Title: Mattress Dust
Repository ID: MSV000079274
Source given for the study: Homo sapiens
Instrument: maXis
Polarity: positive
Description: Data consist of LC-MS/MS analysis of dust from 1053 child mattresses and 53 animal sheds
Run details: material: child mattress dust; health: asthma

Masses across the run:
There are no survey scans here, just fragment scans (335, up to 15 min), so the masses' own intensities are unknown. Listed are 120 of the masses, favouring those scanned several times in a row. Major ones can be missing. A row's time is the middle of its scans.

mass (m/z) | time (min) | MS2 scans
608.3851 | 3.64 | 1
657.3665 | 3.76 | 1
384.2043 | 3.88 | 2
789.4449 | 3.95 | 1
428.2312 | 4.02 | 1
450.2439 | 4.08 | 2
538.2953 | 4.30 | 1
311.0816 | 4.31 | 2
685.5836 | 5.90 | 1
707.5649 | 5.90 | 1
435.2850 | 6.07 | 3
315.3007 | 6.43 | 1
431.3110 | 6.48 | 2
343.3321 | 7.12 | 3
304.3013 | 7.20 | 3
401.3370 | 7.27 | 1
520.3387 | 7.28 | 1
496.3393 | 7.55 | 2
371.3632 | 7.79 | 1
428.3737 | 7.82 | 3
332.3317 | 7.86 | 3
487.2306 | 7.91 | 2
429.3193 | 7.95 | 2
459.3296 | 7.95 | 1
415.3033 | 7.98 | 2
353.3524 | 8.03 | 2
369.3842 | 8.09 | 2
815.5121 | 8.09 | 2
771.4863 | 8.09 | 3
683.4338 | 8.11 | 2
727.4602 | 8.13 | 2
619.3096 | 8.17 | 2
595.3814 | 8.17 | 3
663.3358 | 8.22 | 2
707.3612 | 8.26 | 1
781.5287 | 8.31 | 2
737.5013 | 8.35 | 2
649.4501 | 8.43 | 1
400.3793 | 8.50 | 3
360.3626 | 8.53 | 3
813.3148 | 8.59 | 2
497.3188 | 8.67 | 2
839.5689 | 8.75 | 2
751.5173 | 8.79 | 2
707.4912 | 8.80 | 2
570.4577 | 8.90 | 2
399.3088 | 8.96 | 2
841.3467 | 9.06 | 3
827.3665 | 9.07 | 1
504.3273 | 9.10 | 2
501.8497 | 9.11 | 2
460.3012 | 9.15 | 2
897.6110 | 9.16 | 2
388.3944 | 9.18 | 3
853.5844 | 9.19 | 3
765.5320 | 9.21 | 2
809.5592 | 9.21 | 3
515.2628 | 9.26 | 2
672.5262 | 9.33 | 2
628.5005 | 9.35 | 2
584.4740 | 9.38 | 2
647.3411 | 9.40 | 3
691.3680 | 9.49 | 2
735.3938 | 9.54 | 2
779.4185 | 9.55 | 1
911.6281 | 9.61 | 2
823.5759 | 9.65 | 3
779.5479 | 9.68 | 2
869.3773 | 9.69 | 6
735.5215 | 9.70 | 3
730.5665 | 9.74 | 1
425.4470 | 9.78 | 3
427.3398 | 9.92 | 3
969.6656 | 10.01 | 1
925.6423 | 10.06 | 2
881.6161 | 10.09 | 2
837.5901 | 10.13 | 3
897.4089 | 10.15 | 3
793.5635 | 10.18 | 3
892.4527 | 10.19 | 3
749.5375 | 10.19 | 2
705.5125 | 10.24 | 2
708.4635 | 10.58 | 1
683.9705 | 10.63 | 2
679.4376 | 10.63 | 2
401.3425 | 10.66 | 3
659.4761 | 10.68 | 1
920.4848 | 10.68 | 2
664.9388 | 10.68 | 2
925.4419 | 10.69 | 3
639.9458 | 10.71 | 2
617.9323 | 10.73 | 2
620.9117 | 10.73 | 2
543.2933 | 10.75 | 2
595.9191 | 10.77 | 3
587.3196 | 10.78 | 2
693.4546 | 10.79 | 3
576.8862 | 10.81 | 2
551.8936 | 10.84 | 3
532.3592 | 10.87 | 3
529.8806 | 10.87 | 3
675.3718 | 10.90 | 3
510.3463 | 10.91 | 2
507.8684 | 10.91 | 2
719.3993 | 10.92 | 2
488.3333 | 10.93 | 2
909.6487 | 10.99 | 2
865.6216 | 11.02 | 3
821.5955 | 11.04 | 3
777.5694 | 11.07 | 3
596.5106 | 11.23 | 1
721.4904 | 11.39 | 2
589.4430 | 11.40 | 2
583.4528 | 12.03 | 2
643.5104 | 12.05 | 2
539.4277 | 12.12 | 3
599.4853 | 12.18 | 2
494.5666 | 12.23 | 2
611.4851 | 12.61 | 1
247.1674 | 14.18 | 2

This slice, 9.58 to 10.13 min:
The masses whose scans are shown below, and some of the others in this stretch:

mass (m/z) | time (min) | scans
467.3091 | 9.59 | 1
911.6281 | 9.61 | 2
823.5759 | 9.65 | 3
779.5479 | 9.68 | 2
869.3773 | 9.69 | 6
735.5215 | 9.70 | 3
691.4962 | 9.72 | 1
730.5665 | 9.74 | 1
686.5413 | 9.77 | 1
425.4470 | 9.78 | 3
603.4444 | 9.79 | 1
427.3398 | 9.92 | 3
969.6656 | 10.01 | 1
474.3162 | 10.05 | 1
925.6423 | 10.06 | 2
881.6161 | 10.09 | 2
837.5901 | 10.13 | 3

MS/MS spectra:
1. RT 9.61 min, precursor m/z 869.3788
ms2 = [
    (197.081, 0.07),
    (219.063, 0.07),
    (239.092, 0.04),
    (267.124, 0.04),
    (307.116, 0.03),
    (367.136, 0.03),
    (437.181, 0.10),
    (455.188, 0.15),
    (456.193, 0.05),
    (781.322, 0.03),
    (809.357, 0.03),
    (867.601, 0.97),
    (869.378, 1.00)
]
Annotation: Composition C40H62NaO19+; not identified further.

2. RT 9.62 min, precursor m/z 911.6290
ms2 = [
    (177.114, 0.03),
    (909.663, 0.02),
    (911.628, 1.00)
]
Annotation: C45H92NaO16+; most likely C45H92O16 as [M+Na]+. No structure assigned. Another ion of the same compound would help confirm this. Estimated probability 0.89.

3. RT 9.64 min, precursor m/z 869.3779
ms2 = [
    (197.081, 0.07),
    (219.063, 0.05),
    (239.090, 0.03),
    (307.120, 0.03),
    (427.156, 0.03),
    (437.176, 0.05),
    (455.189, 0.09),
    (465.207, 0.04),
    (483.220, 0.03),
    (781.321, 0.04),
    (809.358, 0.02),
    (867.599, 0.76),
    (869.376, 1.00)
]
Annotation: Composition C40H62NaO19+; not identified further.

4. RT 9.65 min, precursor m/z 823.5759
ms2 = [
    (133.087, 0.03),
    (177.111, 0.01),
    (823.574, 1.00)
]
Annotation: Tentative composition C41H84NaO14+. Estimated probability 0.60.
Chance of each structure for C41H84O14 [M+Na]+:
- CCCCCCCCCCCCCCCOCCOCCOCCOCCOCCOCCOCCOCCOCCOCCOCCOCCOCCO (42%)
- something else (58%)

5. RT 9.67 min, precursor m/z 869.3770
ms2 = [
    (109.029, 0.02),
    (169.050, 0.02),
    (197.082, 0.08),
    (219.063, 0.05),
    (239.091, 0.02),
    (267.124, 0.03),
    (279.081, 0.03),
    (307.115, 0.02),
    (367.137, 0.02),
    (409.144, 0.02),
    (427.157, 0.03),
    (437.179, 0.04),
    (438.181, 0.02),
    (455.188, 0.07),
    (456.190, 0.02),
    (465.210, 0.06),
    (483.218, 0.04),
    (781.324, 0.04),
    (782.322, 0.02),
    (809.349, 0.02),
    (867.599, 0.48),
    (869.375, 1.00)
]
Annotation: Composition C40H62NaO19+; not identified further.

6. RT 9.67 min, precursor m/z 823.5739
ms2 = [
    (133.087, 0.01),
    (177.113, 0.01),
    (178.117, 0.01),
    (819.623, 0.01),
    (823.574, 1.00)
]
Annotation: C41H84NaO14+; most likely C41H84O14 as [M+Na]+. No structure assigned. Estimated probability 0.84. Likely class: Organooxygen compounds. Another ion of the same compound would help confirm this.

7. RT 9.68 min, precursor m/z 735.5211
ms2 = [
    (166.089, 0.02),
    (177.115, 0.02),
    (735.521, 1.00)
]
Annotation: Composition C37H76NaO12+; not identified further. Another ion of the same compound would help confirm this.

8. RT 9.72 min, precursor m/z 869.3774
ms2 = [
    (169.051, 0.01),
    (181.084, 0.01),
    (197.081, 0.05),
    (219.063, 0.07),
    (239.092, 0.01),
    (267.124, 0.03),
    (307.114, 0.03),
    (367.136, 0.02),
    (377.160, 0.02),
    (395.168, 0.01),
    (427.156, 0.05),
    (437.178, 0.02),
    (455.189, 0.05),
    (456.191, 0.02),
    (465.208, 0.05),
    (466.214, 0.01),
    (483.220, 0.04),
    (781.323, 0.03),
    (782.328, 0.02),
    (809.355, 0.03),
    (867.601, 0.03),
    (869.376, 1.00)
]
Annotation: C40H62NaO19+; most likely C40H62O19 as [M+Na]+. No structure assigned. Estimated probability 0.95.
Annotated peaks:
- 869.376 = C40H62NaO19+ precursor
- 809.355 = C38H58NaO17+ (loss of C2H4O2)
- 267.124 = C14H19O5+
- 239.092 = C12H15O5+
- 197.081 = C10H13O4+
- 169.051 = C8H9O4+
Chance of each structure for C40H62O19 [M+Na]+:
- Sucrose acetate isobutyrate, CC(=O)OCC1OC(OC2(COC(C)=O)OC(COC(=O)C(C)C)C(OC(=O)C(C)C)C2OC(=O)C(C)C)C(OC(=O)C(C)C)C(OC(=O)C(C)C)C1OC(=O)C(C)C (24%)
- CC(=O)OCC1OC(OC2(COC(=O)C(C)C)OC(COC(C)=O)C(OC(=O)C(C)C)C2OC(=O)C(C)C)C(OC(=O)C(C)C)C(OC(=O)C(C)C)C1OC(=O)C(C)C (20%)
- CC(=O)OCC1(OC2OC(COC(=O)C(C)C)C(OC(=O)C(C)C)C(OC(=O)C(C)C)C2OC(C)=O)OC(COC(=O)C(C)C)C(OC(=O)C(C)C)C1OC(=O)C(C)C (8%)
- CCCC(=O)OCC1(OC2OC(COC(C)=O)C(OC(=O)CCC)C(OC(=O)CCC)C2OC(=O)CCC)OC(COC(C)=O)C(OC(=O)CCC)C1OC(=O)CCC (3%)
- something else (45%)

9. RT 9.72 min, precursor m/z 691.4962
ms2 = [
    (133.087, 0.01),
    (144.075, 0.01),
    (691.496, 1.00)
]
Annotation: C35H72NaO11+; most likely C35H72O11 as [M+Na]+. No structure assigned. Another ion of the same compound would help confirm this. Estimated probability 0.77.

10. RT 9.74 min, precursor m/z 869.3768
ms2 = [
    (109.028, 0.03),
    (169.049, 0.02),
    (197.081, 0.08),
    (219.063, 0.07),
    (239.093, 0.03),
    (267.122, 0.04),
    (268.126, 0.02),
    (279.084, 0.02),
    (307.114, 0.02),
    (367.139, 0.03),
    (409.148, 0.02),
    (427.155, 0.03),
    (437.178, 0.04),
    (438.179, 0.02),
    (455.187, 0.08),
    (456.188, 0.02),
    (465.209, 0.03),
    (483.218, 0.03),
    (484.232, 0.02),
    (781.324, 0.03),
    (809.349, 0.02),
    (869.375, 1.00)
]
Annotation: C40H62NaO19+; most likely C40H62O19 as [M+Na]+. No structure assigned. Estimated probability 0.97.
Annotated peaks:
- 869.375 = C40H62NaO19+ precursor
- 809.349 = C38H58NaO17+ (loss of C2H4O2)
- 239.093 = C12H15O5+
- 169.049 = C8H9O4+
- 109.028 = C6H5O2+
Chance of each structure for C40H62O19 [M+Na]+:
- Sucrose acetate isobutyrate, CC(=O)OCC1OC(OC2(COC(C)=O)OC(COC(=O)C(C)C)C(OC(=O)C(C)C)C2OC(=O)C(C)C)C(OC(=O)C(C)C)C(OC(=O)C(C)C)C1OC(=O)C(C)C (24%)
- CC(=O)OCC1OC(OC2(COC(=O)C(C)C)OC(COC(C)=O)C(OC(=O)C(C)C)C2OC(=O)C(C)C)C(OC(=O)C(C)C)C(OC(=O)C(C)C)C1OC(=O)C(C)C (20%)
- CC(=O)OCC1(OC2OC(COC(=O)C(C)C)C(OC(=O)C(C)C)C(OC(=O)C(C)C)C2OC(C)=O)OC(COC(=O)C(C)C)C(OC(=O)C(C)C)C1OC(=O)C(C)C (8%)
- CCCC(=O)OCC1(OC2OC(COC(C)=O)C(OC(=O)CCC)C(OC(=O)CCC)C2OC(=O)CCC)OC(COC(C)=O)C(OC(=O)CCC)C1OC(=O)CCC (3%)
- something else (45%)

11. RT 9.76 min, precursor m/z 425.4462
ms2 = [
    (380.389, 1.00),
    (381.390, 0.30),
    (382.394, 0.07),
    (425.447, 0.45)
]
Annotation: Tentatively N-[3-(dimethylamino)propyl]docosanamide, CCCCCCCCCCCCCCCCCCCCCC(=O)NCCCN(C)C or a related isomer (C27H56N2O, [M+H]+). Estimated probability 0.62. Likely class: Fatty Acyls.
Annotated peaks:
- 425.447 = C27H57N2O+ precursor
- 380.389 = C25H50NO+ (loss of C2H7N)

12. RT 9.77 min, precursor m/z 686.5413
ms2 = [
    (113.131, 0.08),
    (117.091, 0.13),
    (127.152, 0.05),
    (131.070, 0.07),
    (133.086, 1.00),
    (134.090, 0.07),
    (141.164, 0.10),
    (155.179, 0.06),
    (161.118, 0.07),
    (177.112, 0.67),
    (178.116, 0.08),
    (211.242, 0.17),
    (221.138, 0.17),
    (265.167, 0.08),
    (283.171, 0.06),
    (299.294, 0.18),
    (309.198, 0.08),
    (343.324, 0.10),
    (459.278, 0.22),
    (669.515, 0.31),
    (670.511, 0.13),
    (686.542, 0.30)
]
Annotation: Elutes with scan 9, and the two masses fit one molecule, C35H72O11, as [M+Na]+ there and [M+NH4]+ here. The ion is then C35H76NO11+.
Annotated peaks:
- 686.542 = C35H76NO11+ precursor
- 670.511 = C34H72NO11+ (loss of CH4)
- 669.515 = C35H73O11+ (loss of NH3)
- 459.278 = C20H43O11+
- 299.294 = C19H39O2+
- 283.171 = C19H23O2+
- 221.138 = C10H21O5+
- 211.242 = C15H31+
- 161.118 = C8H17O3+
- 155.179 = C11H23+
- 141.164 = C10H21+
- 131.070 = C6H11O3+
- 117.091 = C6H13O2+
- 113.131 = C8H17+
Chance of each structure for C35H72O11 [M+NH4]+:
- CCCCCCCCCCCCCCCOCCOCCOCCOCCOCCOCCOCCOCCOCCOCCO (33%)
- something else (67%)

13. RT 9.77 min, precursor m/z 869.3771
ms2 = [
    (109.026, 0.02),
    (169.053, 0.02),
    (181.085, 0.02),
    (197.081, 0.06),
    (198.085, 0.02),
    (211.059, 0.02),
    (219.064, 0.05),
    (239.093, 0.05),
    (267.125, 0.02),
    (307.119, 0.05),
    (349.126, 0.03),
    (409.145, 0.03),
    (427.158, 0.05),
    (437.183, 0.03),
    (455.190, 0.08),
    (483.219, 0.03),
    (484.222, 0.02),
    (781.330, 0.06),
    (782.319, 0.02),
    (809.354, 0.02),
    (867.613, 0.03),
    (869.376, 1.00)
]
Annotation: C40H62NaO19+; most likely C40H62O19 as [M+Na]+. No structure assigned. Estimated probability 0.94.
Annotated peaks:
- 869.376 = C40H62NaO19+ precursor
- 809.354 = C38H58NaO17+ (loss of C2H4O2)
- 307.119 = C16H19O6+
- 267.125 = C14H19O5+
- 239.093 = C12H15O5+
- 197.081 = C10H13O4+
Chance of each structure for C40H62O19 [M+Na]+:
- Sucrose acetate isobutyrate, CC(=O)OCC1OC(OC2(COC(C)=O)OC(COC(=O)C(C)C)C(OC(=O)C(C)C)C2OC(=O)C(C)C)C(OC(=O)C(C)C)C(OC(=O)C(C)C)C1OC(=O)C(C)C (24%)
- CC(=O)OCC1OC(OC2(COC(=O)C(C)C)OC(COC(C)=O)C(OC(=O)C(C)C)C2OC(=O)C(C)C)C(OC(=O)C(C)C)C(OC(=O)C(C)C)C1OC(=O)C(C)C (20%)
- CC(=O)OCC1(OC2OC(COC(=O)C(C)C)C(OC(=O)C(C)C)C(OC(=O)C(C)C)C2OC(C)=O)OC(COC(=O)C(C)C)C(OC(=O)C(C)C)C1OC(=O)C(C)C (8%)
- CCCC(=O)OCC1(OC2OC(COC(C)=O)C(OC(=O)CCC)C(OC(=O)CCC)C2OC(=O)CCC)OC(COC(C)=O)C(OC(=O)CCC)C1OC(=O)CCC (3%)
- something else (45%)

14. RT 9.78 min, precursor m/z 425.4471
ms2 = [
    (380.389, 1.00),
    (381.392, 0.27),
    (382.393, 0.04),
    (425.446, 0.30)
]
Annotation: Tentatively N-[3-(dimethylamino)propyl]docosanamide, CCCCCCCCCCCCCCCCCCCCCC(=O)NCCCN(C)C or a related isomer (C27H56N2O, [M+H]+). Estimated probability 0.62. Likely class: Fatty Acyls.
Annotated peaks:
- 425.446 = C27H57N2O+ precursor
- 380.389 = C25H50NO+ (loss of C2H7N)

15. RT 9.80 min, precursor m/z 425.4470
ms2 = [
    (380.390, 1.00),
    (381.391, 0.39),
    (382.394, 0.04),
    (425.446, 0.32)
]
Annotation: Tentatively N-[3-(dimethylamino)propyl]docosanamide, CCCCCCCCCCCCCCCCCCCCCC(=O)NCCCN(C)C or a related isomer (C27H56N2O, [M+H]+). Estimated probability 0.62. Likely class: Fatty Acyls.
Annotated peaks:
- 425.446 = C27H57N2O+ precursor
- 380.390 = C25H50NO+ (loss of C2H7N)

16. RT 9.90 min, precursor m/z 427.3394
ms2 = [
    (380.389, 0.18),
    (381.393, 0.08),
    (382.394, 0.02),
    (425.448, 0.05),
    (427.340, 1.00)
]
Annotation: Composition C23H48NaO5+; not identified further. Another ion of the same compound would help confirm this.

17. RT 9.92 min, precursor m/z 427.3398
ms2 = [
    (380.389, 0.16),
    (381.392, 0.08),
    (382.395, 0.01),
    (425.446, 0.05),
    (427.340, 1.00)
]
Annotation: Composition C23H48NaO5+; not identified further. Another ion of the same compound would help confirm this.

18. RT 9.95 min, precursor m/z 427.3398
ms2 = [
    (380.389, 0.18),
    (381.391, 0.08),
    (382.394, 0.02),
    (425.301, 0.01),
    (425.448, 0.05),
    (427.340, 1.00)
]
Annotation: Composition C23H48NaO5+; not identified further. Another ion of the same compound would help confirm this.

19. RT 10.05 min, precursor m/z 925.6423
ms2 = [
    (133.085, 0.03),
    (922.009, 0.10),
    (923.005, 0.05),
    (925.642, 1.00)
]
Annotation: Tentative composition C46H94NaO16+. Another ion of the same compound would help confirm this.

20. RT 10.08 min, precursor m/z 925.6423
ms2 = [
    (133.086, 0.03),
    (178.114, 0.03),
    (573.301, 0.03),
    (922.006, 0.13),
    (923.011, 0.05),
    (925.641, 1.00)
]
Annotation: Tentative composition C46H94NaO16+. Another ion of the same compound would help confirm this.

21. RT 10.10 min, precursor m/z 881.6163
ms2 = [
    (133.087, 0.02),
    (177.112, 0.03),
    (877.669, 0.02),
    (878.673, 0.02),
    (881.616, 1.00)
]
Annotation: Tentatively CCCCCCCCCCCCCCCCOCCOCCOCCOCCOCCOCCOCCOCCOCCOCCOCCOCCOCCOCCO or a related isomer (C44H90O15, [M+Na]+). Another ion of the same compound would help confirm this. Estimated probability 0.50.

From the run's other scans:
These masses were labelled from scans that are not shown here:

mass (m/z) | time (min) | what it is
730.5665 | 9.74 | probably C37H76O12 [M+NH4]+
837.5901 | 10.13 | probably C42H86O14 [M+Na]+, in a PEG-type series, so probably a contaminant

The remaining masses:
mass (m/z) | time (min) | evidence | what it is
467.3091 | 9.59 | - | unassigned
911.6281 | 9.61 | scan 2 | probably C45H92O16 [M+Na]+
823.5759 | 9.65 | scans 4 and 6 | probably C41H84O14 [M+Na]+
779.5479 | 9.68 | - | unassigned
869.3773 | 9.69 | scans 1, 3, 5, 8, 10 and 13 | probably C40H62O19 [M+Na]+
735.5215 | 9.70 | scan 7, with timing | probably [M+Na]+ of the molecule that gives 730.5665 (C37H76O12)
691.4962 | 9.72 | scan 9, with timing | probably [M+Na]+ of the molecule that gives 686.5413 (C35H72O11)
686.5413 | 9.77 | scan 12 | probably C35H72O11 [M+NH4]+
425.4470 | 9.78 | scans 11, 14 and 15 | tentatively N-[3-(dimethylamino)propyl]docosanamide or an isomer, C27H56N2O [M+H]+, usually a lab contaminant
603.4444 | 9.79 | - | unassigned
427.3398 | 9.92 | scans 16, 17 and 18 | probably C23H48NaO5+
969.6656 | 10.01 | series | probably a PEG-type polymer or detergent, in a series with steps of C2H4O
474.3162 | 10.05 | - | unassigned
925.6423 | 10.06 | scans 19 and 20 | tentatively C46H94NaO16+, in a PEG-type series, so probably a contaminant
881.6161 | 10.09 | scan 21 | tentatively CCCCCCCCCCCCCCCCOCCOCCOCCOCCOCCOCCOCCOCCOCCOCCOCCOCCOCCOCCO or an isomer, C44H90O15 [M+Na]+, usually a lab contaminant

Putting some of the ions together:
- At 9.74 min, 2 masses probably come from one molecule, C37H76O12: 730.5665 [M+NH4]+ and 735.5215 [M+Na]+.
- At 9.77 min, 2 masses probably come from one molecule, C35H72O11: 686.5413 [M+NH4]+ and 691.4962 [M+Na]+.